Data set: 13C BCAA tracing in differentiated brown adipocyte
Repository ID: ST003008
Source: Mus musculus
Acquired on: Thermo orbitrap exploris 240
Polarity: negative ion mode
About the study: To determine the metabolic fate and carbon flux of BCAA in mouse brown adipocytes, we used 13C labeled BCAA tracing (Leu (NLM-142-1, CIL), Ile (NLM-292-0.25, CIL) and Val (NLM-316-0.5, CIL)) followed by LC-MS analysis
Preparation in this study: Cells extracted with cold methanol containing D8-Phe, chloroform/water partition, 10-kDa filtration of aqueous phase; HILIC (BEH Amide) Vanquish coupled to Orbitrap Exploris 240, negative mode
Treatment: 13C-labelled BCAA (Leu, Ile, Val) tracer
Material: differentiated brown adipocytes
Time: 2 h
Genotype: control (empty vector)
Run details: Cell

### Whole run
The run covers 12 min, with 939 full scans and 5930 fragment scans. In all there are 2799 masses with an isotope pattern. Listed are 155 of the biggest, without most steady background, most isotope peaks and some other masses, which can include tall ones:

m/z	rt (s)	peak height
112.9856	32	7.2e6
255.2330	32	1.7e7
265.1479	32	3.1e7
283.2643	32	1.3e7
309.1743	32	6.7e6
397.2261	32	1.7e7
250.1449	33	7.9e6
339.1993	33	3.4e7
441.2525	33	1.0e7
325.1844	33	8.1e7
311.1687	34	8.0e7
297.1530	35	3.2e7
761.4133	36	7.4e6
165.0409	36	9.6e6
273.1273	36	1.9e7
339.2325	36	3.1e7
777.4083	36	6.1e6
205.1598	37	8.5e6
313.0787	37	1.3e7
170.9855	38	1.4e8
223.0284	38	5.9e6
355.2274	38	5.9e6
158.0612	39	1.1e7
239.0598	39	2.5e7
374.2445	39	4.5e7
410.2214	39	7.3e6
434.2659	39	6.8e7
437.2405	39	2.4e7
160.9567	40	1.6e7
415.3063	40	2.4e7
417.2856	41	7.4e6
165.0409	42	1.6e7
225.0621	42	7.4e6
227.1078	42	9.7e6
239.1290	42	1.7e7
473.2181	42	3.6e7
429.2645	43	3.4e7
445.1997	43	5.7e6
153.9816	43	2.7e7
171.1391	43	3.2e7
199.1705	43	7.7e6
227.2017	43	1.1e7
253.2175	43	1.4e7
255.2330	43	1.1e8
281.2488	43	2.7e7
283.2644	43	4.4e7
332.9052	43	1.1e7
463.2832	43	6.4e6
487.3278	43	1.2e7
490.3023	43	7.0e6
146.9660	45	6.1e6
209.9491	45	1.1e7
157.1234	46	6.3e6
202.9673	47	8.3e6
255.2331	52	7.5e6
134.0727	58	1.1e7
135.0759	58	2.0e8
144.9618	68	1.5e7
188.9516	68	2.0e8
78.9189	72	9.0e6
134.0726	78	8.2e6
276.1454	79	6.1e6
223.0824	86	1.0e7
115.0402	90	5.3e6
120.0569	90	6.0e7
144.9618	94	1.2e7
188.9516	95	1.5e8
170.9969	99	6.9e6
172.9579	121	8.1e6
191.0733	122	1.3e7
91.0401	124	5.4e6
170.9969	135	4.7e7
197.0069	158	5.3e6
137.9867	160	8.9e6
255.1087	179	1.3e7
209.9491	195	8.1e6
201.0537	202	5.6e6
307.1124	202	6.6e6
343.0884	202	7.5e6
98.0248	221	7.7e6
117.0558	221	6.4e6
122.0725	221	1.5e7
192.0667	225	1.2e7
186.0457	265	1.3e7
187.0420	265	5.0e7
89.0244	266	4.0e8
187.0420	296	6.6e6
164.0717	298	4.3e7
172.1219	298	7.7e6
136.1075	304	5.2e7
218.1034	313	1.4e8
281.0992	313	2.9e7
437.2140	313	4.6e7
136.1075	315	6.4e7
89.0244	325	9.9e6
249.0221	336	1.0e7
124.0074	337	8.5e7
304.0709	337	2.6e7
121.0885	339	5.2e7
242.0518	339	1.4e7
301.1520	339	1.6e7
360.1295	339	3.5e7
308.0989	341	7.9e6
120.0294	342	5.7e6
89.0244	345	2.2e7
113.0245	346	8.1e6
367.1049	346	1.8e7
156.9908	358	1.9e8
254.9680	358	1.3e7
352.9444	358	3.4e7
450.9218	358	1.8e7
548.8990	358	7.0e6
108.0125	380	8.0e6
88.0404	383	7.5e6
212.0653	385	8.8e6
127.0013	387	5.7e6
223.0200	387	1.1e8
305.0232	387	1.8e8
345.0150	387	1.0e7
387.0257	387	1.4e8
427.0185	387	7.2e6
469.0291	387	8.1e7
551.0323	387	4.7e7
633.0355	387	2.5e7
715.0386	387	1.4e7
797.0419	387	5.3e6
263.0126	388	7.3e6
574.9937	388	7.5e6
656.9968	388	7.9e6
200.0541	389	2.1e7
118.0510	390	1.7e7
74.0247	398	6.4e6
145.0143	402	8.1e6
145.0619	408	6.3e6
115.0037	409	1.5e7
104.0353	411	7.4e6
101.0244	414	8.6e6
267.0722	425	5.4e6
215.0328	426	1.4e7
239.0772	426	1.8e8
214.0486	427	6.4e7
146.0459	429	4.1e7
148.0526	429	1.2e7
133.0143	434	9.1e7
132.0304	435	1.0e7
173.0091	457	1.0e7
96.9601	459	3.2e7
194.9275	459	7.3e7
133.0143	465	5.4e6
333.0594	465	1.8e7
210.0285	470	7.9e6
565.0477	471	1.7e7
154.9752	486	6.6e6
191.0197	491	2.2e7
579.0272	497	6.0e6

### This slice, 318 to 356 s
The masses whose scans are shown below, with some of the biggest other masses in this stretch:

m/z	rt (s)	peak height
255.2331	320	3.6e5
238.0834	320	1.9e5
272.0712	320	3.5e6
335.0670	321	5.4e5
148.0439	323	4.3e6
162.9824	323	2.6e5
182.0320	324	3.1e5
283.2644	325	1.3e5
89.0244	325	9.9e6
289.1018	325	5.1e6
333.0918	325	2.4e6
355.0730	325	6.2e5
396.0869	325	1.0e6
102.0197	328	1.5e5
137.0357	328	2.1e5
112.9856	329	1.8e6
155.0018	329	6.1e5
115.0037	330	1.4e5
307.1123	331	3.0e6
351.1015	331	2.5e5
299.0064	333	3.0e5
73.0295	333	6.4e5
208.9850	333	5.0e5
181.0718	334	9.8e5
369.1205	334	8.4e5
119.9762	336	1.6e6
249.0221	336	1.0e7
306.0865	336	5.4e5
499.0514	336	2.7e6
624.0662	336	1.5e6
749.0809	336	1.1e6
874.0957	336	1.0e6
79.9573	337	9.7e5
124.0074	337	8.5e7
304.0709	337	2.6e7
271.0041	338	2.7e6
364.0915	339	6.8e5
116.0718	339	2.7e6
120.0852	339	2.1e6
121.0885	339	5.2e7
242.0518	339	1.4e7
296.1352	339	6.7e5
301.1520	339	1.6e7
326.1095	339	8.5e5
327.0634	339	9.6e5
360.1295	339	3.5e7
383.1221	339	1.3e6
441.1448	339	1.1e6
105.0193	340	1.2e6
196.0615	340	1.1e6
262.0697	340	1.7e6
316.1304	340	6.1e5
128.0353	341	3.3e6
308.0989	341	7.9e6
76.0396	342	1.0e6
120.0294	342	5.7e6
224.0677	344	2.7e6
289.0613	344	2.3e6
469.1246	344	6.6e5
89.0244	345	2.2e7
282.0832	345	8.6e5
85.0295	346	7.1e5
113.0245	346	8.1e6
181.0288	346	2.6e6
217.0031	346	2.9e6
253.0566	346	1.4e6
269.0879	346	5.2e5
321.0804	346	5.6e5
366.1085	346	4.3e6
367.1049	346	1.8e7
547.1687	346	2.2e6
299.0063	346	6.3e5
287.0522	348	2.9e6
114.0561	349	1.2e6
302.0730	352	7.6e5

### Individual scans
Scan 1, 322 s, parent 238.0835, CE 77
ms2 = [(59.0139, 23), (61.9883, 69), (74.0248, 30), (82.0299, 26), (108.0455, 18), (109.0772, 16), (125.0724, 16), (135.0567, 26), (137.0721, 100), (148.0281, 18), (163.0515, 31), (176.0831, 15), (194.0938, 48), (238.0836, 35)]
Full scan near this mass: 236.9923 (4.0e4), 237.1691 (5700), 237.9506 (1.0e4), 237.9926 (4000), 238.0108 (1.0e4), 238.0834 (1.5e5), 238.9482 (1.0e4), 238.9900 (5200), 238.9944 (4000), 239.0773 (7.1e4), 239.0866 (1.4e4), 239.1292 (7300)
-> Composition C10H12N3O4-; not identified further.
Peak assignments:
59.0139 C2H3O2- (loss of C8H9N3O2)
74.0248 C2H4NO2- (loss of C8H8N2O2)
82.0299 C4H4NO- (loss of C6H8N2O3)
108.0455 C6H6NO- (loss of C4H6N2O3)
109.0772 C6H9N2- (loss of C4H3NO4)
125.0724 C6H9N2O- (loss of C4H3NO3)
135.0567 C7H7N2O- (loss of C3H5NO3)
137.0721 C7H9N2O- (loss of C3H3NO3)
148.0281 C7H4N2O2-•
163.0515 C8H7N2O2- (loss of C2H5NO2)
176.0831 C9H10N3O- (loss of CH2O3)
194.0938 C9H12N3O2- (loss of CO2)
238.0836 C10H12N3O4- precursor

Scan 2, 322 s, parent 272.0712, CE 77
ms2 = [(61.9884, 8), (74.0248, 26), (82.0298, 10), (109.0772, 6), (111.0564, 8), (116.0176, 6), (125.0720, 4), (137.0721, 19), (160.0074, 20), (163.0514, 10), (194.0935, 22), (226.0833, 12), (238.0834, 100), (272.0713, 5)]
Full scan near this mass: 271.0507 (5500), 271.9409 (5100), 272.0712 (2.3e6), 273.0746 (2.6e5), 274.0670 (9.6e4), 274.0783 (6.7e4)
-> Composition C10H14N3O4S-; not identified further.
Peak assignments:
74.0248 C2H4NO2- (loss of C8H10N2O2S)
82.0298 C4H4NO- (loss of C6H10N2O3S)
109.0772 C6H9N2- (loss of C4H5NO4S)
111.0564 C5H7N2O- (loss of C5H7NO3S)
116.0176 C4H6NOS- (loss of C6H8N2O3)
137.0721 C7H9N2O- (loss of C3H5NO3S)
160.0074 C5H6NO3S- (loss of C5H8N2O)
163.0514 C8H7N2O2- (loss of C2H7NO2S)
194.0935 C9H12N3O2- (loss of CH2O2S)
226.0833 C9H12N3O4- (loss of CH2S)
238.0834 C10H12N3O4- (loss of H2S)
272.0713 C10H14N3O4S- precursor

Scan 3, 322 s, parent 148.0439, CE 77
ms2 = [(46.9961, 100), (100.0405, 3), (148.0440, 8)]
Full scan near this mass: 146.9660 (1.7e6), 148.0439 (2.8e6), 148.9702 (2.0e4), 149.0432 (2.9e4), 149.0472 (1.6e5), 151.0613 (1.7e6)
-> C5H11NO2S, seen as [M-H]-; assigned to Methionine, CSCCC(N)C(=O)O.
Peak assignments:
46.9961 CH3S- (loss of C4H7NO2)
148.0440 C5H10NO2S- precursor
Candidates for C5H11NO2S [M-H]-, with the chance of each:
Methionine, CSCCC(N)C(=O)O, p=90%
none of these, p=10%

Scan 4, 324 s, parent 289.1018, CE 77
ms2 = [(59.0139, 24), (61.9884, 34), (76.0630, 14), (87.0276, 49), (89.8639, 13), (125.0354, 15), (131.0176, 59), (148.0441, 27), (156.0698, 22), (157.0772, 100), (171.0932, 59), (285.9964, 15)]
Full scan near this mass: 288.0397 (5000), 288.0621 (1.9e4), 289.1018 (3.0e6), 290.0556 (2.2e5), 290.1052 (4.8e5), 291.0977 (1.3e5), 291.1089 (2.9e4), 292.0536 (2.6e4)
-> Tentative composition C15H17N2O2S-. Another ion of the same compound would help confirm this.
Peak assignments:
59.0139 C2H3O2-
87.0276 C4H7S-
125.0354 C5H5N2O2- (loss of C10H12S)
131.0176 C5H7O2S- (loss of C10H10N2)
148.0441 C5H10NO2S- (loss of C10H7N)
156.0698 C10H8N2-•
157.0772 C10H9N2- (loss of C5H8O2S)
171.0932 C11H11N2- (loss of C4H6O2S)

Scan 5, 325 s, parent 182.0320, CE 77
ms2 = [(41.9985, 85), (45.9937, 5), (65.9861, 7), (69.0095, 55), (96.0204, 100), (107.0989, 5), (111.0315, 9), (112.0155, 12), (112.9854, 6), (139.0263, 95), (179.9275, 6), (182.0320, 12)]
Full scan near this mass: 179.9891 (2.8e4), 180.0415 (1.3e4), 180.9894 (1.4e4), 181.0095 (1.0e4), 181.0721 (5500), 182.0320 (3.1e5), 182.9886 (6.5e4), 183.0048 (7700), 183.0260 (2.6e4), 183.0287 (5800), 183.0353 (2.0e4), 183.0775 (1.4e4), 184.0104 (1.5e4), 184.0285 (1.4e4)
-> Composition C5H4N5O3-; not identified further.
Peak assignments:
41.9985 CNO- (loss of C4H4N4O2)
69.0095 C2HN2O- (loss of C3H3N3O2)
96.0204 C3H2N3O- (loss of C2H2N2O2)
112.0155 C3H2N3O2- (loss of C2H2N2O)
139.0263 C4H3N4O2- (loss of HNCO)
182.0320 C5H4N5O3- precursor

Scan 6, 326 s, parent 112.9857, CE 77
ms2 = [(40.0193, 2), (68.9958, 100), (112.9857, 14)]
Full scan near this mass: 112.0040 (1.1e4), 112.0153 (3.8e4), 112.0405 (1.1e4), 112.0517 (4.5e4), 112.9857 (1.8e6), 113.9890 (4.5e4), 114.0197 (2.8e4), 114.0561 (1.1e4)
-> [M-H]- of C2HF3O2; best candidate, uncertain: Trifluoroacetic acid, O=C(O)C(F)(F)F.
Peak assignments:
68.9958 CF3- (loss of CO2)
112.9857 C2F3O2- precursor
Candidates for C2HF3O2 [M-H]-, with the chance of each:
Trifluoroacetic acid, O=C(O)C(F)(F)F, p=67%
2,2-difluoro-2-hydroxyacetyl fluoride, O=C(F)C(O)(F)F, p=5%
none of these, p=28%

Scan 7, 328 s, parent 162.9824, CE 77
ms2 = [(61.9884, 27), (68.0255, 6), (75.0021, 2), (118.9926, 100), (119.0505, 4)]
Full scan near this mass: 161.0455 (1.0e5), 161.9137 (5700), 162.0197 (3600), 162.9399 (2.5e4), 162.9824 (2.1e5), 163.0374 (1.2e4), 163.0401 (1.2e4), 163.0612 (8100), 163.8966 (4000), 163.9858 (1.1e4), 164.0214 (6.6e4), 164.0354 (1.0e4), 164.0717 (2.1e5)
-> Tentative composition C3F5O2-.
Peak assignments:
118.9926 C2F5- (loss of CO2)

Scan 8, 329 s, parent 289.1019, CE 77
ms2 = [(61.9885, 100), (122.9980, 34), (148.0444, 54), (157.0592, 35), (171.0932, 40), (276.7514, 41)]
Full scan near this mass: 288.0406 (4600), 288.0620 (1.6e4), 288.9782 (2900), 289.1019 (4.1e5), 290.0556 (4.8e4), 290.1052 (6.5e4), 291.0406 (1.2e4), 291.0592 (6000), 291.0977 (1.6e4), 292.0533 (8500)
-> Tentative composition C15H17N2O2S-. Another ion of the same compound would help confirm this. Some main peaks are unassigned, so the spectrum may be mixed.

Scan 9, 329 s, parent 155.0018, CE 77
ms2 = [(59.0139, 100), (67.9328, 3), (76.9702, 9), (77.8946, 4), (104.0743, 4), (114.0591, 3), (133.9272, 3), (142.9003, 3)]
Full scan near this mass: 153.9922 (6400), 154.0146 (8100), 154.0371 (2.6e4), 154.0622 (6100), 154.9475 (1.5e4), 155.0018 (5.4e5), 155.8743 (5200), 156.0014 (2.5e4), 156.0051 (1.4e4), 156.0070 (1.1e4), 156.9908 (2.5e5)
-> Tentative composition C3H7O5S-. This scan alone may not settle the call.
Peak assignments:
59.0139 C2H3O2- (loss of CH4O3S)
76.9702 CHO2S- (loss of C2H6O3)

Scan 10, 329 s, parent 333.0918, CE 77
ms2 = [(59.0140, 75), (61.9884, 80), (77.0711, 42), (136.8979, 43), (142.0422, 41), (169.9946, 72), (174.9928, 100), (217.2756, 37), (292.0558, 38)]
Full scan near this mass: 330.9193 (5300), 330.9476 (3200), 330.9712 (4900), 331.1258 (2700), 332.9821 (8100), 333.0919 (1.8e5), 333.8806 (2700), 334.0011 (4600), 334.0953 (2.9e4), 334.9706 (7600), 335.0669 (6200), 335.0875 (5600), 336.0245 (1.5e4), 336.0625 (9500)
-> Tentative composition C16H17N2O4S-. This scan alone may not settle the call.
Peak assignments:
59.0140 C2H3O2-
77.0711 C2H9N2O-
142.0422 C10H6O-•

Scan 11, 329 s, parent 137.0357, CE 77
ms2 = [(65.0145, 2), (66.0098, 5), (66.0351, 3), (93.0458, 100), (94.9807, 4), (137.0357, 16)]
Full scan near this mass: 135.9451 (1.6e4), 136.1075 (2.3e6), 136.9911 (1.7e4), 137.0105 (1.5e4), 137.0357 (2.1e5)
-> Composition C6H5N2O2-; not identified further.
Peak assignments:
93.0458 C5H5N2- (loss of CO2)
137.0357 C6H5N2O2- precursor

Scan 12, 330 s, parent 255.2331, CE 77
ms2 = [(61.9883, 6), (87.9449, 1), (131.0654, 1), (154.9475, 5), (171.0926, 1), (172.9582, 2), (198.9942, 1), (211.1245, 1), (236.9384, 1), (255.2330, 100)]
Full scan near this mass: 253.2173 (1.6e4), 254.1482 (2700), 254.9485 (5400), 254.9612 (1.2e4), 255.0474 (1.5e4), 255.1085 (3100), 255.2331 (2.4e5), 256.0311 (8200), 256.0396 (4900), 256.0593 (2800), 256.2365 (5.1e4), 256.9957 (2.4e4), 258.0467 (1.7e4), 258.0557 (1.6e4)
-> Composition C16H31O2-; not identified further.

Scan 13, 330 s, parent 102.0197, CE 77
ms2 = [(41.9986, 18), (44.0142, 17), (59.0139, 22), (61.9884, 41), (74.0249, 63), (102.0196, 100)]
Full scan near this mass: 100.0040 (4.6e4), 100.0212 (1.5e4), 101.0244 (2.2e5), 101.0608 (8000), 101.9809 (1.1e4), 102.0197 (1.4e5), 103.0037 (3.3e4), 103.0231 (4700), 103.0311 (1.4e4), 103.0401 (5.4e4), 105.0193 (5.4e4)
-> Composition C3H4NO3-; not identified further.
Peak assignments:
41.9986 CNO- (loss of C2H4O2)
44.0142 CH2NO- (loss of C2H2O2)
59.0139 C2H3O2- (loss of HNCO)
74.0249 C2H4NO2- (loss of CO)
102.0196 C3H4NO3- precursor

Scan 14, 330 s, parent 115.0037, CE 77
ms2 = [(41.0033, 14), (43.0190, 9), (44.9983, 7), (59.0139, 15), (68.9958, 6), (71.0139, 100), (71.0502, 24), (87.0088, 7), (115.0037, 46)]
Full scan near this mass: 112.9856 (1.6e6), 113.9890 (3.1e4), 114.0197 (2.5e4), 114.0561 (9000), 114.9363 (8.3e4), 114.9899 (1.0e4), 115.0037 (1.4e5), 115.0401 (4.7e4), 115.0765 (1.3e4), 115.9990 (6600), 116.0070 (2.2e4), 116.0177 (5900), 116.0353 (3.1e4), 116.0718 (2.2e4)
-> Mass differences fit CO2 to 71.0139. Small ions: 87.0088 C3H3O3-, 71.0139 C3H3O2-, 59.0139 C2H3O2-, 43.0190 C2H3O-, 41.0033 C2HO-. The spectrum may be mixed.

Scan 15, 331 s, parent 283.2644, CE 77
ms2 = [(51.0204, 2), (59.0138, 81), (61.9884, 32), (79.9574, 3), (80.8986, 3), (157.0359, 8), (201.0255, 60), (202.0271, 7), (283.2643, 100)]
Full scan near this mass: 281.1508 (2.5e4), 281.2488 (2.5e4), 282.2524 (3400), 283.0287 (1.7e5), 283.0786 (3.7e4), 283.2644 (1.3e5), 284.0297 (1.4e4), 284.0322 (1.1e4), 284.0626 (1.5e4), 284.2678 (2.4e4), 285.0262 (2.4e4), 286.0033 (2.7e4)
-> Composition C18H35O2-; not identified further. The spectrum may be mixed.

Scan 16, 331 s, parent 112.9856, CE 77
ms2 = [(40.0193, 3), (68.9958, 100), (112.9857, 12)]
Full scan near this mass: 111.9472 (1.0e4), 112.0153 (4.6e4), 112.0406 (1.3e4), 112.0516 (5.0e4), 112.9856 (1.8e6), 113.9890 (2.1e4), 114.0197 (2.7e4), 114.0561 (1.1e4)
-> [M-H]- of C2HF3O2, probably Trifluoroacetic acid, O=C(O)C(F)(F)F.
Peak assignments:
68.9958 CF3- (loss of CO2)
112.9857 C2F3O2- precursor
Candidates for C2HF3O2 [M-H]-, with the chance of each:
Trifluoroacetic acid, O=C(O)C(F)(F)F, p=82%
none of these, p=18%

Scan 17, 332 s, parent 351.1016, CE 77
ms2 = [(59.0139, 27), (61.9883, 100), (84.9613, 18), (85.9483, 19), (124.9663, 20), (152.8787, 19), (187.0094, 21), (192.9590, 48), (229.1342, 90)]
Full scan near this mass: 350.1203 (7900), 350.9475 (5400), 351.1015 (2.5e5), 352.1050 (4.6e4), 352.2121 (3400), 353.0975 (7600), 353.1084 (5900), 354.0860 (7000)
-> Tentative composition C16H19N2O5S-. Another ion of the same compound would help confirm this.
Peak assignments:
59.0139 C2H3O2-
229.1342 C14H17N2O- (loss of C2H2O4S)

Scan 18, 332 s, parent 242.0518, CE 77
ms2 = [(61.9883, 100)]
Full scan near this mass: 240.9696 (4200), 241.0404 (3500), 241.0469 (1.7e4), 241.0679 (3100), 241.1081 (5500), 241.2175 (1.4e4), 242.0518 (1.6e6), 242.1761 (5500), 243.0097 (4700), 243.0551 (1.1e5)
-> Tentative composition C6H12NO9-. This scan alone may not settle the call.

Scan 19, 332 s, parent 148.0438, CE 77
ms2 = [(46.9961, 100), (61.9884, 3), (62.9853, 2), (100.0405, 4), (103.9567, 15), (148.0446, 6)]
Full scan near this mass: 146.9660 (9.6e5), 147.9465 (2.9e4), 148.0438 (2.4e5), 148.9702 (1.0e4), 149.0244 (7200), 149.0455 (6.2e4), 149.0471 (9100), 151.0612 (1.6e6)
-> Unassigned.

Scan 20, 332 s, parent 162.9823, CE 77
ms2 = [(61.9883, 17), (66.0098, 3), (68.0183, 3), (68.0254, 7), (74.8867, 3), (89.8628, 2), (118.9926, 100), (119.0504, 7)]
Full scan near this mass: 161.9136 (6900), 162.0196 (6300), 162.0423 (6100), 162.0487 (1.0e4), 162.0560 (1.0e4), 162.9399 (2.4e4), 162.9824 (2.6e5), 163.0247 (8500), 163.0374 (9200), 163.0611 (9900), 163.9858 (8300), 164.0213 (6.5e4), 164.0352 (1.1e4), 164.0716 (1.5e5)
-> Tentative composition C3F5O2-.
Peak assignments:
118.9926 C2F5- (loss of CO2)

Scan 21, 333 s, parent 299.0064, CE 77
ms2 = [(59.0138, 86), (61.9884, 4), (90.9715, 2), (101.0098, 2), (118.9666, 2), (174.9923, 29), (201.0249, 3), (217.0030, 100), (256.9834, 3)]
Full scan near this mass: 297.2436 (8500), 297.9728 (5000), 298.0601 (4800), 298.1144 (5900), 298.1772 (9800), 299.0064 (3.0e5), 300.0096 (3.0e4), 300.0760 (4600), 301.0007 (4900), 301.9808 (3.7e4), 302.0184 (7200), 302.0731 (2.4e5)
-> Ion C6H10F3O8S-, likely [M+CF3COO]- of C4H10O6S; structure open. Another ion of the same compound would help confirm this.
Peak assignments:
59.0138 C2H3O2-
174.9923 C2H7O7S- (loss of C4H3F3O)
217.0030 C4H9O8S- (loss of C2HF3)

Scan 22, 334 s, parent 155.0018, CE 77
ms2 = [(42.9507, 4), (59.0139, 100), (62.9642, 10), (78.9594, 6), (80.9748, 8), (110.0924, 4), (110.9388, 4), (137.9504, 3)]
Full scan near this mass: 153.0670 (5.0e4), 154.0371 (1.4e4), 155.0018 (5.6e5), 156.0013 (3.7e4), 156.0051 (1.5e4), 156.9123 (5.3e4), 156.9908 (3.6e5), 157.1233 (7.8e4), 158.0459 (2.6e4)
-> Tentative composition C3H7O5S-. This scan alone may not settle the call.
Peak assignments:
59.0139 C2H3O2- (loss of CH4O3S)

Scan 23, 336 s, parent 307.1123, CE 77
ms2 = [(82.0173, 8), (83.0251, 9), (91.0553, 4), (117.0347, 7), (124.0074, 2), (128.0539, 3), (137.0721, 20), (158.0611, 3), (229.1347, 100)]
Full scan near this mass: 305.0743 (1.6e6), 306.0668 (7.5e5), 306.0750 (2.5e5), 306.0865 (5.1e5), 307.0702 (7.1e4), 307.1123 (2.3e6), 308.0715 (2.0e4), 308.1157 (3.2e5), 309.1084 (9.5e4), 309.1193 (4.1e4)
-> [M-H]- of C15H20N2O3S, probably benzylpenilloic acid, CC1(C)SC(CNC(=O)Cc2ccccc2)NC1C(=O)O.
Peak assignments:
83.0251 C3H3N2O-
91.0553 C7H7-
117.0347 C8H5O- (loss of C7H14N2O2S)
137.0721 C7H9N2O- (loss of C8H10O2S)
229.1347 C14H17N2O- (loss of CH2O2S)
Candidates for C15H20N2O3S [M-H]-, with the chance of each:
benzylpenilloic acid, CC1(C)SC(CNC(=O)Cc2ccccc2)NC1C(=O)O, p=73%
none of these, p=27%

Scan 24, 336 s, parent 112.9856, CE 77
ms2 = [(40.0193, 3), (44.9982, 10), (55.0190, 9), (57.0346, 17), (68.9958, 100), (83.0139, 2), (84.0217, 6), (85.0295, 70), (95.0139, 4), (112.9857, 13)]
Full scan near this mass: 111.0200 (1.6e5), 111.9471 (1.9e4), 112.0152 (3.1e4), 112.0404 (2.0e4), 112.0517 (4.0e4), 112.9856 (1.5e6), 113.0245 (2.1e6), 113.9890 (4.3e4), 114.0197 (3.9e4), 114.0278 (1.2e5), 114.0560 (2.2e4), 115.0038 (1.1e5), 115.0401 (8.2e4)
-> [M-H]- of C2HF3O2; a weak lead is Trifluoroacetic acid, O=C(O)C(F)(F)F or something close to it. The spectrum may be mixed.
Peak assignments:
68.9958 CF3- (loss of CO2)
112.9857 C2F3O2- precursor
Candidates for C2HF3O2 [M-H]-, with the chance of each:
Trifluoroacetic acid, O=C(O)C(F)(F)F, p=47%
none of these, p=53%

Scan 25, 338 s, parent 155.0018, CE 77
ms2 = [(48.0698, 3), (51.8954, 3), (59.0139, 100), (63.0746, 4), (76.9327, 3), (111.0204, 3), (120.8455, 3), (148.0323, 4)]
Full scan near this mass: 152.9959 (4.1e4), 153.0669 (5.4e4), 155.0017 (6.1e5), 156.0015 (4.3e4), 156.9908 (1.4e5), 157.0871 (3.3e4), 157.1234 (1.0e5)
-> Tentative composition C3H7O5S-. This scan alone may not settle the call.
Peak assignments:
59.0139 C2H3O2- (loss of CH4O3S)

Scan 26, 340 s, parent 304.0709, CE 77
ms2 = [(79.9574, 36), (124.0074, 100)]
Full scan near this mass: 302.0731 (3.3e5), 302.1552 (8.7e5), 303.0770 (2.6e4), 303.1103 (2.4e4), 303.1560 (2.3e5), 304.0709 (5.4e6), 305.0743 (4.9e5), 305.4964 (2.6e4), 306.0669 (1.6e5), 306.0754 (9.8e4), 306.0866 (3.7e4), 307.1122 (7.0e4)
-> Tentative composition C8H18NO9S-.
Peak assignments:
124.0074 C2H6NO3S- (loss of C6H12O6)

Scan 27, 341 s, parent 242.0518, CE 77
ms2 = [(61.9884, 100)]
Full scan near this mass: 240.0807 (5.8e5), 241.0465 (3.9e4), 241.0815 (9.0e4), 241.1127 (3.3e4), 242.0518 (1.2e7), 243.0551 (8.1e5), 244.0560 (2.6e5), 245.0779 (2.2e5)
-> Tentative composition C6H12NO9-. This scan alone may not settle the call.

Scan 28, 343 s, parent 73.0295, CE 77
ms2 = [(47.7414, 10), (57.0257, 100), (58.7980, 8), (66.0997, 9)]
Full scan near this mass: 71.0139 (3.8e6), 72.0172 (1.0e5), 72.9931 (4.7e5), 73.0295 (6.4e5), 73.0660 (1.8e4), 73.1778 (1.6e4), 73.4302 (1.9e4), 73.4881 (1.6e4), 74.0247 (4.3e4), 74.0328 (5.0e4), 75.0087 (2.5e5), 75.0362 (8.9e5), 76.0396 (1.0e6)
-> Composition C3H5O2-; not identified further. This scan alone may not settle the call. Some main peaks are unassigned, so the spectrum may be mixed.

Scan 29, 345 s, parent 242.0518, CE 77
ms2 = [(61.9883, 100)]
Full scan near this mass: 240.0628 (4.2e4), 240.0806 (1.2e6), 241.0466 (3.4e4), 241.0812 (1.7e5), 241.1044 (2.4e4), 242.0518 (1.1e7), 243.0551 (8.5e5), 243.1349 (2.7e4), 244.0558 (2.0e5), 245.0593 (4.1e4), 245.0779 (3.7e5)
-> Tentative composition C6H12NO9-. This scan alone may not settle the call.

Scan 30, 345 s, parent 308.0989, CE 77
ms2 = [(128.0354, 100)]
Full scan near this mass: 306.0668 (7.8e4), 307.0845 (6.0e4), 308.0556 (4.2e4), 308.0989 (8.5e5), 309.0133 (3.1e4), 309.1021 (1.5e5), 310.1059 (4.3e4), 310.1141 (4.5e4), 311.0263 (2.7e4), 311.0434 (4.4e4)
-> Tentative composition C11H18NO9-.
Peak assignments:
128.0354 C5H6NO3- (loss of C6H12O6)
Candidates for C11H19NO9 [M-H]-, with the chance of each:
NC(CCC(=O)OC1OC(CO)C(O)C(O)C1O)C(=O)O, p=13%
none of these, p=87%

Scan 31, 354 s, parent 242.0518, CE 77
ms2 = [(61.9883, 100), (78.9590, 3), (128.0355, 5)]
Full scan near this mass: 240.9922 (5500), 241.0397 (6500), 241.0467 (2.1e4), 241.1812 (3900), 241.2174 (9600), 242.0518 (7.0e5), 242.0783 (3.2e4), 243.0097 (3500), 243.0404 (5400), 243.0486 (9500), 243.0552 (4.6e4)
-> Tentative composition C6H12NO9-. This scan alone may not settle the call.
Peak assignments:
128.0355 C5H6NO3-

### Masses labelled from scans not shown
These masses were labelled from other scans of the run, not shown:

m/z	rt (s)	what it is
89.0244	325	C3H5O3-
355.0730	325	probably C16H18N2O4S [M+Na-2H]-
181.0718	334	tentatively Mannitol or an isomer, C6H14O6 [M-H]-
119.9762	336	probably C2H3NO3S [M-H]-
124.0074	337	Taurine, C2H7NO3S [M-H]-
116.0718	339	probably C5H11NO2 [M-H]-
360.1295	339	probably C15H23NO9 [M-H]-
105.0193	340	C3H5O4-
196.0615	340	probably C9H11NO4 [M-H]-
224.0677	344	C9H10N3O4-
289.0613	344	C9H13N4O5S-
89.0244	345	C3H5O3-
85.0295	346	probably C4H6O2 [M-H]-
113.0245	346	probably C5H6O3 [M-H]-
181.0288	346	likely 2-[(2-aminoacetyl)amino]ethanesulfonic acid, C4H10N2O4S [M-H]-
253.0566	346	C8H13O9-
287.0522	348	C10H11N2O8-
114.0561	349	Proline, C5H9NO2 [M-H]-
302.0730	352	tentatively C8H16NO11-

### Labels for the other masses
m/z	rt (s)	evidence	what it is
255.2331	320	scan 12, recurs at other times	probably C16H31O2- (perhaps background, or a peak's tail)
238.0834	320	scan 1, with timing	C10H12N3O4-, probably an in-source fragment of the molecule that gives 272.0712 (C10H14N3O4S-)
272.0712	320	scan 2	C10H14N3O4S-
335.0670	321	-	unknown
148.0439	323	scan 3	Methionine, C5H11NO2S [M-H]-
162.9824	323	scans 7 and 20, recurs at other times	tentatively C3F5O2- (perhaps background, or a peak's tail)
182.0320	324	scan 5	C5H4N5O3-
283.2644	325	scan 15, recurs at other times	probably C18H35O2- (the spectrum may be mixed) (perhaps background, or a peak's tail)
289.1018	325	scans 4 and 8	tentatively C15H17N2O2S-
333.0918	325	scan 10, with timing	probably [M-H]- of the molecule that gives 355.0730 (C16H18N2O4S)
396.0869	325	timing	probably [M+NO3]- of the molecule that gives 355.0730 (C16H18N2O4S)
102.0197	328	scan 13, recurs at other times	C3H4NO3- (perhaps background, or a peak's tail)
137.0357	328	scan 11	C6H5N2O2-
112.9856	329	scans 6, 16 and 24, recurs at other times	likely Trifluoroacetic acid, C2HF3O2 [M-H]-, usually a lab contaminant (perhaps background, or a peak's tail)
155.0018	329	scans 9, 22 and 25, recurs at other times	tentatively C3H7O5S- (perhaps background, or a peak's tail)
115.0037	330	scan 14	unknown
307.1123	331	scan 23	likely benzylpenilloic acid, C15H20N2O3S [M-H]-
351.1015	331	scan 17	tentatively C16H19N2O5S-
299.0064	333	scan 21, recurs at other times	probably C4H10O6S [M+CF3COO]- (perhaps background, or a peak's tail)
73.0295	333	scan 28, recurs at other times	probably C3H5O2- (the spectrum may be mixed) (perhaps background, or a peak's tail)
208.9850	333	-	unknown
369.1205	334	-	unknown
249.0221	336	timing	probably [2M-H]- of the molecule that gives 124.0074 (Taurine)
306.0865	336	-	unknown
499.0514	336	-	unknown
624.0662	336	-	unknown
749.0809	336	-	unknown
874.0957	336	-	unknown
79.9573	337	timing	probably an in-source fragment of the molecule that gives 304.0709 (tentatively C8H18NO9S-)
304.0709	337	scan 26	tentatively C8H18NO9S-
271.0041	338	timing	probably [2M+Na-2H]- of the molecule that gives 124.0074 (Taurine)
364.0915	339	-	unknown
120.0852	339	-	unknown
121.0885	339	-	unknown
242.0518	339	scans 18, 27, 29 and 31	tentatively C6H12NO9-
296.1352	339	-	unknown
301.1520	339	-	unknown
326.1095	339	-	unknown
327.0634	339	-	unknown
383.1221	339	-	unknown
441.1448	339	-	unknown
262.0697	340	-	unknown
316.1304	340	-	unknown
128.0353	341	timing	probably an in-source fragment of the molecule that gives 308.0989 (tentatively C11H18NO9-)
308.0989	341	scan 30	tentatively C11H18NO9-
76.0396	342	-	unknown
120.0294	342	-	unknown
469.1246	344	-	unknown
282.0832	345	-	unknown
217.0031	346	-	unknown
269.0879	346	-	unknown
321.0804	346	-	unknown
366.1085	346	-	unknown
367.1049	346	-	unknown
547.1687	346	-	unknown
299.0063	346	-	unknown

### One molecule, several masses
- At 325 s, 3 masses probably come from one molecule, C16H18N2O4S: 355.0730 [M+Na-2H]-, 333.0918 [M-H]- and 396.0869 [M+NO3]-.
- At 337 s, 3 masses probably come from one molecule, Taurine (C2H7NO3S): 124.0074 [M-H]-, 249.0221 [2M-H]- and 271.0041 [2M+Na-2H]-.